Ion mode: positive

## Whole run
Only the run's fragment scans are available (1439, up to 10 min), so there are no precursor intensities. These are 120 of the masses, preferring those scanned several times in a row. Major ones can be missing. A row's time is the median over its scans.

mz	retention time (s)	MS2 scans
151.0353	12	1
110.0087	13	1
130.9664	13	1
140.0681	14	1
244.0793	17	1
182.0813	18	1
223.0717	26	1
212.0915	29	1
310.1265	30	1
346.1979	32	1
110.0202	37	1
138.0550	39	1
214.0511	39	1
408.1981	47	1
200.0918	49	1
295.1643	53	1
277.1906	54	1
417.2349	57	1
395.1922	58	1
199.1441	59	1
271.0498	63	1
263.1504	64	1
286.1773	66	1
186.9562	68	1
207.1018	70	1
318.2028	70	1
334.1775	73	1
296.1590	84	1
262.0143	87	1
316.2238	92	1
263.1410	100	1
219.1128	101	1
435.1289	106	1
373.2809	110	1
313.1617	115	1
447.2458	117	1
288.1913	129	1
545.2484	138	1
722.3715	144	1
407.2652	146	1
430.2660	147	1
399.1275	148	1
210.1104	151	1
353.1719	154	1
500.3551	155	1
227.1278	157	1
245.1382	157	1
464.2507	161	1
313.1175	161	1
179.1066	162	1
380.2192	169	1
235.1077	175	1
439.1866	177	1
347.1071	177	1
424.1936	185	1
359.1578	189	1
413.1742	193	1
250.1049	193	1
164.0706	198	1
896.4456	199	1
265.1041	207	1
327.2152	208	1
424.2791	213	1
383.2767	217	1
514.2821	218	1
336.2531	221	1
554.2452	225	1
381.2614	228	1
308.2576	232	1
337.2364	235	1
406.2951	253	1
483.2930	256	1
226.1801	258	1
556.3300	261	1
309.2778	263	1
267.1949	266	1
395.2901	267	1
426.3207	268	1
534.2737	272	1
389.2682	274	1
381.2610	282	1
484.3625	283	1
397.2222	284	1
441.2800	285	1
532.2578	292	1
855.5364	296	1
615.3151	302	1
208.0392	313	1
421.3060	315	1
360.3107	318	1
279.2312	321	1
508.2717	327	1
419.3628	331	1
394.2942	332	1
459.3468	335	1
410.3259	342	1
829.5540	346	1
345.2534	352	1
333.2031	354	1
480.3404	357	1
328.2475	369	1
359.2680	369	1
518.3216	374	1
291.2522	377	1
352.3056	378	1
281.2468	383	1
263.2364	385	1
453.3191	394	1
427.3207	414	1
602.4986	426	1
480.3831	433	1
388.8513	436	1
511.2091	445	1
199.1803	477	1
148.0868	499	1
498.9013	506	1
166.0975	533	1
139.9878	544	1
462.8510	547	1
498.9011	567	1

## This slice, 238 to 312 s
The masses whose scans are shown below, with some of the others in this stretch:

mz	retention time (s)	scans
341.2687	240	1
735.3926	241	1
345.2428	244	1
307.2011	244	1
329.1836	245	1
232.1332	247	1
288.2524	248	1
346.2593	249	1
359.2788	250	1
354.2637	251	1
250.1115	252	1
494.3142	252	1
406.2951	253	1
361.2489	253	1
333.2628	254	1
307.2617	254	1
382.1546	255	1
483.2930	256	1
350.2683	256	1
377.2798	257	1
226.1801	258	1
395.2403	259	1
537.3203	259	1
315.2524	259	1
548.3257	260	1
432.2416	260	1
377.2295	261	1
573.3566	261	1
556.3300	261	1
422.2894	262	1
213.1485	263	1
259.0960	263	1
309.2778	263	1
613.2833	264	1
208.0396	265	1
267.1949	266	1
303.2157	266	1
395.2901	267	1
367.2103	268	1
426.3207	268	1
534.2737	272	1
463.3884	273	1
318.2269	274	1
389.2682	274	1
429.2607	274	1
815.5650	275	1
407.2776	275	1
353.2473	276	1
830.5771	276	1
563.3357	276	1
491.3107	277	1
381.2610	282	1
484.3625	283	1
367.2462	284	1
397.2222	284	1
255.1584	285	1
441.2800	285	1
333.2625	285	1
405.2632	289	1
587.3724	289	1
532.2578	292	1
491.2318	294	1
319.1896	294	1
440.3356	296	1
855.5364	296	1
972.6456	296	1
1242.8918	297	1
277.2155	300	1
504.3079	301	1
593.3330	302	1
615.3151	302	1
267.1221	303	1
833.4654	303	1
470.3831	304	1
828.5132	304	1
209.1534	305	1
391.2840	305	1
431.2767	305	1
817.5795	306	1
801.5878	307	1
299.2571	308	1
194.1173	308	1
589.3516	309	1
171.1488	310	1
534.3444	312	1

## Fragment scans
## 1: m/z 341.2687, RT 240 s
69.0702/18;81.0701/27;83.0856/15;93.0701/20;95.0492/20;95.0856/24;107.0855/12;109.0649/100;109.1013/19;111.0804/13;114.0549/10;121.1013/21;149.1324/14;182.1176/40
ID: Ion formula C20H37O4+; adduct and structure open. Estimated probability 1.00.
Assigned peaks:
69.0702 C5H9+
81.0701 C6H9+
83.0856 C6H11+
93.0701 C7H9+
95.0492 C6H7O+
95.0856 C7H11+
107.0855 C8H11+
109.0649 C7H9O+
109.1013 C8H13+
111.0804 C7H11O+
121.1013 C9H13+
149.1324 C11H17+

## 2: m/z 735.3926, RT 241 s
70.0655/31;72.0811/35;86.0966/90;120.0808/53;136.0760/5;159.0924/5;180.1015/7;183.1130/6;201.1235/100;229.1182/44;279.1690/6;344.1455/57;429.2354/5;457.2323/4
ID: C35H55N6O11+; most likely C35H54N6O11 as [M+H]+. No structure assigned. Estimated probability 0.99. Likely class: Polypeptides.
Assigned peaks:
70.0655 C4H8N+
72.0811 C4H10N+
86.0966 C5H12N+
120.0808 C8H10N+
136.0760 C8H10NO+
159.0924 C10H11N2+
180.1015 C10H14NO2+
183.1130 C9H15N2O2+
201.1235 C9H17N2O3+
229.1182 C10H17N2O4+
457.2323 C25H33N2O6+

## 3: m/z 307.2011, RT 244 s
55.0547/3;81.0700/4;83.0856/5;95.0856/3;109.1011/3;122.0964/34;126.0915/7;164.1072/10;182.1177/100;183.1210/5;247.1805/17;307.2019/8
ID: Tentative composition C17H27N2O3+. Estimated probability 0.51.
Assigned peaks:
83.0856 C6H11+
122.0964 C8H12N+
126.0915 C7H12NO+
164.1072 C10H14NO+
182.1177 C10H16NO2+
247.1805 C15H23N2O+ (loss of C2H4O2)
307.2019 C17H27N2O3+ precursor

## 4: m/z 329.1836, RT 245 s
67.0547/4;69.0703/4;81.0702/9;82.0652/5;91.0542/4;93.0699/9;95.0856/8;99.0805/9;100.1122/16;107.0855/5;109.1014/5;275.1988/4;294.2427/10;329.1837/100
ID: Small ions: 109.1014 C8H13+, 107.0855 C8H11+, 100.1122 C6H14N+, 95.0856 C7H11+, 93.0699 C7H9+, 91.0542 C7H7+, 82.0652 C5H8N+, 81.0702 C6H9+, 69.0703 C5H9+, 67.0547 C5H7+. Often a marker: 91.0542 (benzyl or tropylium); isomers are possible.

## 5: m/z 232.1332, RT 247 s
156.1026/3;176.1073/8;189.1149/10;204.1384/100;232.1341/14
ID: Ion formula C14H18NO2+; adduct and structure open. Estimated probability 1.00.
Assigned peaks:
176.1073 C11H14NO+ (loss of C3H4O)
189.1149 C12H15NO+•
204.1384 C13H18NO+ (loss of CO)
232.1341 C14H18NO2+ precursor

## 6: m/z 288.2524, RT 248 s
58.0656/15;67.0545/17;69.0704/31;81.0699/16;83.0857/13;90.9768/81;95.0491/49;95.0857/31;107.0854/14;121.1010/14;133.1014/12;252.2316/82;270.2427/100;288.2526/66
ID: C16H34NO3+; most likely C16H33NO3 as [M+H]+. No structure assigned. Estimated probability 0.91.
Assigned peaks:
58.0656 C3H8N+
67.0545 C5H7+
69.0704 C5H9+
81.0699 C6H9+
83.0857 C6H11+
95.0491 C6H7O+
95.0857 C7H11+
107.0854 C8H11+
121.1010 C9H13+
133.1014 C10H13+
252.2316 C16H30NO+ (loss of 2 H2O)
270.2427 C16H32NO2+ (loss of H2O)
288.2526 C16H34NO3+ precursor

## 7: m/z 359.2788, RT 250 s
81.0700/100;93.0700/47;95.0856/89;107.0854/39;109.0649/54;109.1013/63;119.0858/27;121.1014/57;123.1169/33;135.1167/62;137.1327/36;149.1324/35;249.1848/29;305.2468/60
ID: C20H39O5+; most likely C20H38O5 as [M+H]+. No structure assigned. Estimated probability 0.94.
Assigned peaks:
81.0700 C6H9+
93.0700 C7H9+
95.0856 C7H11+
107.0854 C8H11+
109.0649 C7H9O+
109.1013 C8H13+
119.0858 C9H11+
121.1014 C9H13+
123.1169 C9H15+
135.1167 C10H15+
137.1327 C10H17+
149.1324 C11H17+
305.2468 C20H33O2+ (loss of 3 H2O)

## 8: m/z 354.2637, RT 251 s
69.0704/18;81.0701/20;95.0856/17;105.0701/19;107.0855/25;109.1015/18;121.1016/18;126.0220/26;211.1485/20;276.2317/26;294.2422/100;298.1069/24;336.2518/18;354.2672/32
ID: Ion formula C20H36NO4+; adduct and structure open. Estimated probability 1.00.
Assigned peaks:
69.0704 C5H9+
81.0701 C6H9+
95.0856 C7H11+
105.0701 C8H9+
107.0855 C8H11+
109.1015 C8H13+
121.1016 C9H13+
276.2317 C18H30NO+ (loss of C2H6O3)
294.2422 C18H32NO2+ (loss of C2H4O2)
336.2518 C20H34NO3+ (loss of H2O)
354.2672 C20H36NO4+ precursor

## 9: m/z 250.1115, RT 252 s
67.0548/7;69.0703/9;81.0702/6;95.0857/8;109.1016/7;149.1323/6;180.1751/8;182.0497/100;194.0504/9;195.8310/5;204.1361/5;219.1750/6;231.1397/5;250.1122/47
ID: C11H16N5S+; most likely C11H15N5S as [M+H]+. No structure assigned. Estimated probability 0.93.
Assigned peaks:
67.0548 C5H7+
69.0703 C5H9+
81.0702 C6H9+
95.0857 C7H11+
109.1016 C8H13+
182.0497 C6H8N5S+ (loss of C5H8)
194.0504 C7H8N5S+ (loss of C4H8)
250.1122 C11H16N5S+ precursor
Candidates for C11H15N5S [M+H]+, with the chance of each:
N-(3-methylbut-2-enyl)-2-methylsulfanyl-7H-purin-6-amine, CSc1nc(NCC=C(C)C)c2[nH]cnc2n1 0.22
not listed 0.78

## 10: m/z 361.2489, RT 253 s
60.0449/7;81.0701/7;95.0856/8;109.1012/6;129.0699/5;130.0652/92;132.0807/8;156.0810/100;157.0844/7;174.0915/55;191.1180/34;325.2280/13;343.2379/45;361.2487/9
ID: Tentative composition C21H33N2O3+. Estimated probability 0.80.
Assigned peaks:
60.0449 C2H6NO+
81.0701 C6H9+
95.0856 C7H11+
109.1012 C8H13+
129.0699 C10H9+
130.0652 C9H8N+
132.0807 C9H10N+
156.0810 C11H10N+
174.0915 C11H12NO+
191.1180 C11H15N2O+
325.2280 C21H29N2O+ (loss of 2 H2O)
343.2379 C21H31N2O2+ (loss of H2O)
361.2487 C21H33N2O3+ precursor

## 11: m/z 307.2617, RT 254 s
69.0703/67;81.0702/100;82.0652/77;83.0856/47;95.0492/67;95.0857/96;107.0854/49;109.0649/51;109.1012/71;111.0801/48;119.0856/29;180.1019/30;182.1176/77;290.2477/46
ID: Ion formula C20H35O2+; adduct and structure open. Estimated probability 0.98.
Assigned peaks:
69.0703 C5H9+
81.0702 C6H9+
83.0856 C6H11+
95.0492 C6H7O+
95.0857 C7H11+
107.0854 C8H11+
109.0649 C7H9O+
109.1012 C8H13+
111.0801 C7H11O+
119.0856 C9H11+

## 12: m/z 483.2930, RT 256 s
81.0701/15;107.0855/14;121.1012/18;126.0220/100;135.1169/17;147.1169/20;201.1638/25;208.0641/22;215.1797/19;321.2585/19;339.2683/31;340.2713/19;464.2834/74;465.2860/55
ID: Small ions: 147.1169 C11H15+, 135.1169 C10H15+, 121.1012 C9H13+, 107.0855 C8H11+, 81.0701 C6H9+.

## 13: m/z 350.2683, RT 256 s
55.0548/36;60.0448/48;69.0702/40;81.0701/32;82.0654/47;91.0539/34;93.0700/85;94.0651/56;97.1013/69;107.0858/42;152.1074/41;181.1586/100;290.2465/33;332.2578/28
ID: Ion formula C21H36NO3+; adduct and structure open. Estimated probability 1.00.
Assigned peaks:
55.0548 C4H7+
60.0448 C2H6NO+
69.0702 C5H9+
81.0701 C6H9+
82.0654 C5H8N+
91.0539 C7H7+
93.0700 C7H9+
94.0651 C6H8N+
97.1013 C7H13+
107.0858 C8H11+
152.1074 C9H14NO+
181.1586 C12H21O+
290.2465 C19H32NO+ (loss of C2H4O2)
332.2578 C21H34NO2+ (loss of H2O)

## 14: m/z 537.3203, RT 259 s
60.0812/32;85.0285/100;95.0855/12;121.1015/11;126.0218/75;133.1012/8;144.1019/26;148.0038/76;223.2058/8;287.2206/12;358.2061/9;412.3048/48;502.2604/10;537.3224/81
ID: C25H49N2O8S+; most likely C25H48N2O8S as [M+H]+. No structure assigned. Estimated probability 0.94. Likely class: Fatty Acyls.
Assigned peaks:
60.0812 C3H10N+
85.0285 C4H5O2+
95.0855 C7H11+
121.1015 C9H13+
126.0218 C2H8NO3S+
133.1012 C10H13+
144.1019 C7H14NO2+
223.2058 C15H27O+
287.2206 C16H31O4+
358.2061 C18H32NO4S+
412.3048 C23H42NO5+
537.3224 C25H49N2O8S+ precursor
Candidates for C25H48N2O8S [M+H]+, with the chance of each:
C[N+](C)(C)CC(CC(=O)[O-])OC(=O)CCCCCCCCCCCCCCC(=O)NCCS(=O)(=O)O (in silico) 0.21
not listed 0.79

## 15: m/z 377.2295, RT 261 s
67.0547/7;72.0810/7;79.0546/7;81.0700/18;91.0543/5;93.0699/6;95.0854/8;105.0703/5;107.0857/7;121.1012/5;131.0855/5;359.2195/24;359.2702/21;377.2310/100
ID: C20H34NaO5+; most likely C20H34O5 as [M+Na]+. No structure assigned. Estimated probability 1.00.
Assigned peaks:
67.0547 C5H7+
79.0546 C6H7+
81.0700 C6H9+
91.0543 C7H7+
93.0699 C7H9+
95.0854 C7H11+
105.0703 C8H9+
107.0857 C8H11+
121.1012 C9H13+
131.0855 C10H11+
359.2195 C20H32NaO4+ (loss of H2O)
377.2310 C20H34NaO5+ precursor
Candidates for C20H34O5 [M+Na]+, with the chance of each:
dinoprost, CCCCCC(O)C=CC1C(O)CC(O)C1CC=CCCCC(=O)O 0.34
6-beta-Prostaglandin I1, CCCCCC(O)C=CC1C(O)CC2OC(CCCCC(=O)O)CC21 0.09
Prostaglandin H1, CCCCCC(O)C=CC1C2CC(OO2)C1CCCCCCC(=O)O 0.07
not listed 0.50

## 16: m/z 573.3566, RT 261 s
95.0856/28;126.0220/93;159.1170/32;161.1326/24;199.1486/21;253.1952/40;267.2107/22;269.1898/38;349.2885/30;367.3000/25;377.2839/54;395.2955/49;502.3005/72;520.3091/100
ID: C29H53N2O7S+; most likely C29H49NO7S as [M+NH4]+. No structure assigned. Estimated probability 0.94. Likely class: Steroids and steroid derivatives.
Assigned peaks:
95.0856 C7H11+
126.0220 C2H8NO3S+
159.1170 C12H15+
161.1326 C12H17+
199.1486 C15H19+
253.1952 C19H25+
267.2107 C20H27+
269.1898 C19H25O+
367.3000 C26H39O+
502.3005 C29H44NO4S+
520.3091 C29H46NO5S+ (loss of 2 H2O + NH3)

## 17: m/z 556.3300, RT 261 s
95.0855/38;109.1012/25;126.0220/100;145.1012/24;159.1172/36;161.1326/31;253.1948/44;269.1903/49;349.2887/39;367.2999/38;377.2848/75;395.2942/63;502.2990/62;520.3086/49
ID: Elutes with scan 16, and together they fit one molecule, C29H49NO7S, as [M+NH4]+ there and [M+H]+ here. That would make the ion C29H50NO7S+.
Assigned peaks:
95.0855 C7H11+
109.1012 C8H13+
126.0220 C2H8NO3S+
145.1012 C11H13+
159.1172 C12H15+
161.1326 C12H17+
253.1948 C19H25+
269.1903 C19H25O+
349.2887 C26H37+
367.2999 C26H39O+
377.2848 C27H37O+
395.2942 C27H39O2+
502.2990 C29H44NO4S+ (loss of 3 H2O)
520.3086 C29H46NO5S+ (loss of 2 H2O)

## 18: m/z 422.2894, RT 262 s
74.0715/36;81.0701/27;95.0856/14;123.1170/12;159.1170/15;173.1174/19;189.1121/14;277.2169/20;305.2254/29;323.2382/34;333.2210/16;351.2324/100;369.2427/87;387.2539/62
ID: Ion formula C24H40NO5+; adduct and structure open. Estimated probability 1.00. Likely class: Steroids and steroid derivatives.
Assigned peaks:
81.0701 C6H9+
95.0856 C7H11+
123.1170 C9H15+
159.1170 C12H15+
173.1174 C9H17O3+
189.1121 C9H17O4+
277.2169 C18H29O2+
305.2254 C23H29+
323.2382 C23H31O+
333.2210 C24H29O+
351.2324 C24H31O2+
369.2427 C24H33O3+ (loss of 2 H2O + NH3)
387.2539 C24H35O4+ (loss of H2O + NH3)

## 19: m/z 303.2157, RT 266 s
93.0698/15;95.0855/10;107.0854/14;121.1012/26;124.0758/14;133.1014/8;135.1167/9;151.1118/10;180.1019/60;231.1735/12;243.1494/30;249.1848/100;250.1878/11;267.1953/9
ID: C16H31O5+; most likely C16H30O5 as [M+H]+. No structure assigned. Estimated probability 0.96. Likely class: Fatty Acyls.
Assigned peaks:
93.0698 C7H9+
95.0855 C7H11+
107.0854 C8H11+
121.1012 C9H13+
133.1014 C10H13+
135.1167 C10H15+
151.1118 C10H15O+
231.1735 C16H23O+
249.1848 C16H25O2+ (loss of 3 H2O)
267.1953 C16H27O3+ (loss of 2 H2O)

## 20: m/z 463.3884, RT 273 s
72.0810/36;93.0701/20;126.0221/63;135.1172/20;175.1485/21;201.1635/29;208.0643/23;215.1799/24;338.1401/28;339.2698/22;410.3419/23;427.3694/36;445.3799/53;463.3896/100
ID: C28H51N2O3+; most likely C28H50N2O3 as [M+H]+. No structure assigned. Estimated probability 0.83.
Assigned peaks:
72.0810 C4H10N+
93.0701 C7H9+
135.1172 C10H15+
175.1485 C13H19+
201.1635 C15H21+
215.1799 C16H23+
410.3419 C28H44NO+ (loss of 2 H2O + NH3)
427.3694 C28H47N2O+ (loss of 2 H2O)
445.3799 C28H49N2O2+ (loss of H2O)
463.3896 C28H51N2O3+ precursor
Candidates for C28H50N2O3 [M+H]+, with the chance of each:
CC(CCC(=O)NCCCCN)C1CCC2C3CC(O)C4CC(O)CCC4(C)C3CCC12C (in silico) 0.16
not listed 0.84

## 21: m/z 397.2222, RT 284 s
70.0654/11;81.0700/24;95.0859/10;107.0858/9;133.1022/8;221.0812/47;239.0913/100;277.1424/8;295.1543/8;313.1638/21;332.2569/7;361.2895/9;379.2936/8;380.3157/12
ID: Small ions: 107.0858 C8H11+, 95.0859 C7H11+, 81.0700 C6H9+, 70.0654 C4H8N+.

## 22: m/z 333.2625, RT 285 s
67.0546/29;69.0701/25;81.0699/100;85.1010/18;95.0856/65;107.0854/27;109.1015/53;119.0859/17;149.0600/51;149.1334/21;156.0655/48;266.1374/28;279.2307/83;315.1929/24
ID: C18H37O5+; most likely C18H36O5 as [M+H]+. No structure assigned. This scan alone may not settle the call. Estimated probability 0.80.
Assigned peaks:
67.0546 C5H7+
69.0701 C5H9+
81.0699 C6H9+
85.1010 C6H13+
95.0856 C7H11+
107.0854 C8H11+
109.1015 C8H13+
119.0859 C9H11+
149.1334 C11H17+
279.2307 C18H31O2+ (loss of 3 H2O)
Candidates for C18H36O5 [M+H]+, with the chance of each:
CCCCCC(O)C(O)CC(O)CCCCCCCCC(=O)O (in silico) 0.04
9,10,13-trihydroxystearic acid, CCCCCC(O)CCC(O)C(O)CCCCCCCC(=O)O 0.03
9,12,13-trihydroxyoctadecanoic acid, CCCCCC(O)C(O)CCC(O)CCCCCCCC(=O)O (in silico) 0.03
not listed 0.90

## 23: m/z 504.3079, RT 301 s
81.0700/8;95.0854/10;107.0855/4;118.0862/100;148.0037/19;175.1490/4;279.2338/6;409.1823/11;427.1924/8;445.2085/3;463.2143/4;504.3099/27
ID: Tentative composition C25H47NO7P+. This spectrum alone may not be enough to confirm it. Estimated probability 0.59.
Assigned peaks:
81.0700 C6H9+
95.0854 C7H11+
107.0855 C8H11+
118.0862 C5H12NO2+
504.3099 C25H47NO7P+ precursor

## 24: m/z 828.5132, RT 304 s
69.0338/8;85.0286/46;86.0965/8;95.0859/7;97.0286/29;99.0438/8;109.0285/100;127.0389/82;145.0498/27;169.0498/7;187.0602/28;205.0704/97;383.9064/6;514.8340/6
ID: Tentative composition C43H74NO14+. This ion alone may not settle the call. Estimated probability 0.63.
Assigned peaks:
69.0338 C4H5O+
85.0286 C4H5O2+
95.0859 C7H11+
97.0286 C5H5O2+
99.0438 C5H7O2+
109.0285 C6H5O2+
127.0389 C6H7O3+
145.0498 C6H9O4+
169.0498 C8H9O4+
187.0602 C8H11O5+
205.0704 C8H13O6+

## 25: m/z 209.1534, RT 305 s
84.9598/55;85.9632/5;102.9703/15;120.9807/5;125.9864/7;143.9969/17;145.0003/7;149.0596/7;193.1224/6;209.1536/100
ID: Ion formula C13H21O2+; adduct and structure open. This ion alone may not settle the call.

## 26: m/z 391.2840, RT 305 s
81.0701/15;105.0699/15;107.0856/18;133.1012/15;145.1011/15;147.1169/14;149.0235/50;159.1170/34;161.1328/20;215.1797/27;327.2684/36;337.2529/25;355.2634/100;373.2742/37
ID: [M+H]+ of C24H38O4; probably 12-Ketolithocholic acid, CC(CCC(=O)O)C1CCC2C3CCC4CC(O)CCC4(C)C3CC(=O)C12C or a near isomer. Estimated probability 0.74. Likely class: Steroids and steroid derivatives.
Assigned peaks:
81.0701 C6H9+
105.0699 C8H9+
107.0856 C8H11+
133.1012 C10H13+
145.1011 C11H13+
147.1169 C11H15+
149.0235 C8H5O3+
159.1170 C12H15+
161.1328 C12H17+
215.1797 C16H23+
327.2684 C23H35O+ (loss of CH2O2 + H2O)
337.2529 C24H33O+ (loss of 3 H2O)
355.2634 C24H35O2+ (loss of 2 H2O)
373.2742 C24H37O3+ (loss of H2O)
Candidates for C24H38O4 [M+H]+, with the chance of each:
12-Ketolithocholic acid, CC(CCC(=O)O)C1CCC2C3CCC4CC(O)CCC4(C)C3CC(=O)C12C 0.28
3beta-Hydroxy-11-oxo-5beta-cholan-24-oic Acid, CC(CCC(=O)O)C1CCC2C3CCC4CC(O)CCC4(C)C3C(=O)CC12C 0.12
3alpha,7beta-Dihydroxy-5beta-chol-22-en-24-oic Acid, CC(C=CC(=O)O)C1CCC2C3C(O)CC4CC(O)CCC4(C)C3CCC12C 0.06
7beta-Hydroxy-12-oxo-5beta-cholan-24-oic Acid, CC(CCC(=O)O)C1CCC2C3C(O)CC4CCCCC4(C)C3CC(=O)C12C 0.05
not listed 0.49

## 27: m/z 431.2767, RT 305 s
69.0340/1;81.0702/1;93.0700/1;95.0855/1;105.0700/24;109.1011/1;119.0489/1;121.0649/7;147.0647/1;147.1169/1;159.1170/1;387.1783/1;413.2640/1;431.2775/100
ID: C24H40NaO5+; most likely C24H40O5 as [M+Na]+. No structure assigned. This scan alone may not settle the call. Estimated probability 0.72.
Assigned peaks:
69.0340 C4H5O+
81.0702 C6H9+
93.0700 C7H9+
95.0855 C7H11+
105.0700 C8H9+
121.0649 C8H9O+
159.1170 C12H15+
431.2775 C24H40NaO5+ precursor
Candidates for C24H40O5 [M+Na]+, with the chance of each:
cholic acid, CC(CCC(=O)O)C1CCC2C3C(O)CC4CC(O)CCC4(C)C3CC(O)C12C 0.08
Muricholic acid, CC(CCC(=O)O)C1CCC2C3C(O)C(O)C4CC(O)CCC4(C)C3CCC12C 0.06
6a,12a-Dihydroxylithocholic acid, CC(CCC(=O)O)C1CCC2C3CC(O)C4CC(O)CCC4(C)C3CC(O)C12C 0.05
3alpha,11beta,12beta-Trihydroxy-5beta-cholan-24-oic Acid, CC(CCC(=O)O)C1CCC2C3CCC4CC(O)CCC4(C)C3C(O)C(O)C12C 0.04
1,3,12-Trihydroxycholan-24-oic acid, CC(CCC(=O)O)C1CCC2C3CCC4CC(O)CC(O)C4(C)C3CC(O)C12C 0.03
not listed 0.74

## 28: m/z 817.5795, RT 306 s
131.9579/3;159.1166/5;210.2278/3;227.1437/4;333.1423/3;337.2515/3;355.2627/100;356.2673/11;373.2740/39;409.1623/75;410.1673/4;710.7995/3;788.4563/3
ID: Tentative composition C48H81O10+. Estimated probability 0.74.
Assigned peaks:
159.1166 C12H15+
355.2627 C24H35O2+
373.2740 C24H37O3+
409.1623 C24H25O6+

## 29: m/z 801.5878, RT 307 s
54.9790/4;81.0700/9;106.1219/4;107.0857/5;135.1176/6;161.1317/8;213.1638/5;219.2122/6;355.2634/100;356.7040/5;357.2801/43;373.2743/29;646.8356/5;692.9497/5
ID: Small ions: 161.1317 C12H17+, 135.1176 C10H15+, 81.0700 C6H9+.

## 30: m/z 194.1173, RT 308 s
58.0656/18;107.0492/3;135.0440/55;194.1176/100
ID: [M]+ of C11H16NO2; best candidate, uncertain: (4-carboxyphenyl)methyl-trimethylazanium, C[N+](C)(C)Cc1ccc(C(=O)O)cc1. Estimated probability 0.58.
Assigned peaks:
58.0656 C3H8N+
107.0492 C7H7O+ (loss of C4H9NO)
135.0440 C8H7O2+ (loss of C3H9N)
194.1176 C11H16NO2+ precursor
Candidates for C11H16NO2 [M]+, with the chance of each:
(4-carboxyphenyl)methyl-trimethylazanium, C[N+](C)(C)Cc1ccc(C(=O)O)cc1 0.58
(3-carboxyphenyl)methyl-trimethylazanium, C[N+](C)(C)Cc1cccc(C(=O)O)c1 0.06
not listed 0.36

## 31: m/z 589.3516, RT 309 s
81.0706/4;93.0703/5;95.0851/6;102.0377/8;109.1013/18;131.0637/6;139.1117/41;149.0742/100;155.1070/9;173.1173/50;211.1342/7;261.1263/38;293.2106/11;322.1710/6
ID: Small ions: 155.1070 C9H15O2+, 109.1013 C8H13+, 95.0851 C7H11+.

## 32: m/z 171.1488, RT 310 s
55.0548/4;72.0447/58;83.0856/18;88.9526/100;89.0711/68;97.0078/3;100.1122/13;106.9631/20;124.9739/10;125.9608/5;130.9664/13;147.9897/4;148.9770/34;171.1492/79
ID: C9H19N2O+; most likely C9H18N2O as [M+H]+. No structure assigned.

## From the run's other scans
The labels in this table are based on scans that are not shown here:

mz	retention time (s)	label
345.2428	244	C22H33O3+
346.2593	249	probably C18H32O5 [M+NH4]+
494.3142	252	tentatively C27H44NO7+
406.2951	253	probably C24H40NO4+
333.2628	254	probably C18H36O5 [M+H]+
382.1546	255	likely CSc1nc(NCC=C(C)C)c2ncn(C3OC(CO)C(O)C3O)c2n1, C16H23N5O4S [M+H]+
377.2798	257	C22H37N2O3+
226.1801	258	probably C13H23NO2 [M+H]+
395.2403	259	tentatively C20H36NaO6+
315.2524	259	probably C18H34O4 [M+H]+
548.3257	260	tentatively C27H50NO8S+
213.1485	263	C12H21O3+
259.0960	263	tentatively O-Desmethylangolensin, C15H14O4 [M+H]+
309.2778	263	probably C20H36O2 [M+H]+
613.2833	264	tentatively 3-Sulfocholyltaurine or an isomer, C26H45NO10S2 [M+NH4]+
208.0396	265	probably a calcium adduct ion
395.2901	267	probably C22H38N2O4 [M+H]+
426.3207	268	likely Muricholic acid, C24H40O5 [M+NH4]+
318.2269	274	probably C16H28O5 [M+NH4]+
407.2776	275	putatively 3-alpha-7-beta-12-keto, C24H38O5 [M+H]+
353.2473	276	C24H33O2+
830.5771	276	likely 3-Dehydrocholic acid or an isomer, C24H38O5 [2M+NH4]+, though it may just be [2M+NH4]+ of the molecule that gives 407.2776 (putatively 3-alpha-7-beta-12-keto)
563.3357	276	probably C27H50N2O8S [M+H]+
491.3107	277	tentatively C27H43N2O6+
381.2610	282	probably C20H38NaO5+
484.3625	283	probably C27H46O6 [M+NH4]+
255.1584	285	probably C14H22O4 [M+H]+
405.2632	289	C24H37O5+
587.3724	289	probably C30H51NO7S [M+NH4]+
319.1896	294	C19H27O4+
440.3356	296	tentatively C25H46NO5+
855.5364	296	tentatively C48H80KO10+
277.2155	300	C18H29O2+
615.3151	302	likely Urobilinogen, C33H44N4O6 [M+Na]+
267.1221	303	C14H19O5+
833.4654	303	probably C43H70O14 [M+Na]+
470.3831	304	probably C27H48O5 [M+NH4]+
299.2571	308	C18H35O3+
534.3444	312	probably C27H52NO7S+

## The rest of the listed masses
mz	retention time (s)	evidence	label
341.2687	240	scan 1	C20H37O4+
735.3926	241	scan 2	probably C35H54N6O11 [M+H]+
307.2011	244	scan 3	tentatively C17H27N2O3+
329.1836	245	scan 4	no label
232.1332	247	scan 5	C14H18NO2+
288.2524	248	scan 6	probably C16H33NO3 [M+H]+
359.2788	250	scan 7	probably C20H38O5 [M+H]+
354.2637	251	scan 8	C20H36NO4+
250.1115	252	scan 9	probably C11H15N5S [M+H]+
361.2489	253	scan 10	tentatively C21H33N2O3+
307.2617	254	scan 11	C20H35O2+
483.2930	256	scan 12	no label
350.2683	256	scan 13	C21H36NO3+
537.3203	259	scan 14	probably C25H48N2O8S [M+H]+
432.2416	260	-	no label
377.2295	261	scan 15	probably C20H34O5 [M+Na]+
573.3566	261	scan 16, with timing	probably [M+NH4]+ of the molecule that gives 556.3300 (C29H49NO7S)
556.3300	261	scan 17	probably C29H49NO7S [M+H]+
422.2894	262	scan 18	C24H40NO5+
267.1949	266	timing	probably [M+H-2H2O]+ of the molecule that gives 303.2157 (C16H30O5)
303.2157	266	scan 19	probably C16H30O5 [M+H]+
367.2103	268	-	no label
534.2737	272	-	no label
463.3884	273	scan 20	probably C28H50N2O3 [M+H]+
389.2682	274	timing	probably [M+H-H2O]+ of the molecule that gives 407.2776 (putatively 3-alpha-7-beta-12-keto)
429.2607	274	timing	probably [M+Na]+ of the molecule that gives 407.2776 (putatively 3-alpha-7-beta-12-keto)
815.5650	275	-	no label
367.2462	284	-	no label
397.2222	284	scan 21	no label
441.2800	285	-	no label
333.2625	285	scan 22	probably C18H36O5 [M+H]+
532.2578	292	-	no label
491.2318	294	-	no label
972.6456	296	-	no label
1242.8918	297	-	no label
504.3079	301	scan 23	tentatively C25H47NO7P+
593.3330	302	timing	probably [M+H]+ of the molecule that gives 615.3151 (likely Urobilinogen)
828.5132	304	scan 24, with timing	probably [M+NH4]+ of the molecule that gives 833.4654 (C43H70O14)
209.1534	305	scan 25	probably C13H21O2+
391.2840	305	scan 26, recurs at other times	likely 12-Ketolithocholic acid or an isomer, C24H38O4 [M+H]+ (perhaps background, or a peak's tail)
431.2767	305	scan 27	probably C24H40O5 [M+Na]+
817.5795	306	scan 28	tentatively C48H81O10+
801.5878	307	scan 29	no label
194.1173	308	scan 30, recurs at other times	tentatively (4-carboxyphenyl)methyl-trimethylazanium, C11H16NO2 [M]+, usually a lab contaminant (perhaps background, or a peak's tail)
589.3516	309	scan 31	no label
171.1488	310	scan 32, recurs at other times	probably C9H18N2O [M+H]+ (perhaps background, or a peak's tail)

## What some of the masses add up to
- At 261 s, 2 masses probably come from one molecule, C29H49NO7S: 556.3300 [M+H]+ and 573.3566 [M+NH4]+.
- At 266 s, 2 masses probably come from one molecule, C16H30O5: 303.2157 [M+H]+ and 267.1949 [M+H-2H2O]+.
- At 275 s, 3 masses probably come from one molecule, putatively 3-alpha-7-beta-12-keto (C24H38O5): 407.2776 [M+H]+, 429.2607 [M+Na]+ and 389.2682 [M+H-H2O]+.
- At 302 s, 2 masses probably come from one molecule, likely Urobilinogen (C33H44N4O6): 615.3151 [M+Na]+ and 593.3330 [M+H]+.
- At 303 s, 2 masses probably come from one molecule, C43H70O14: 833.4654 [M+Na]+ and 828.5132 [M+NH4]+.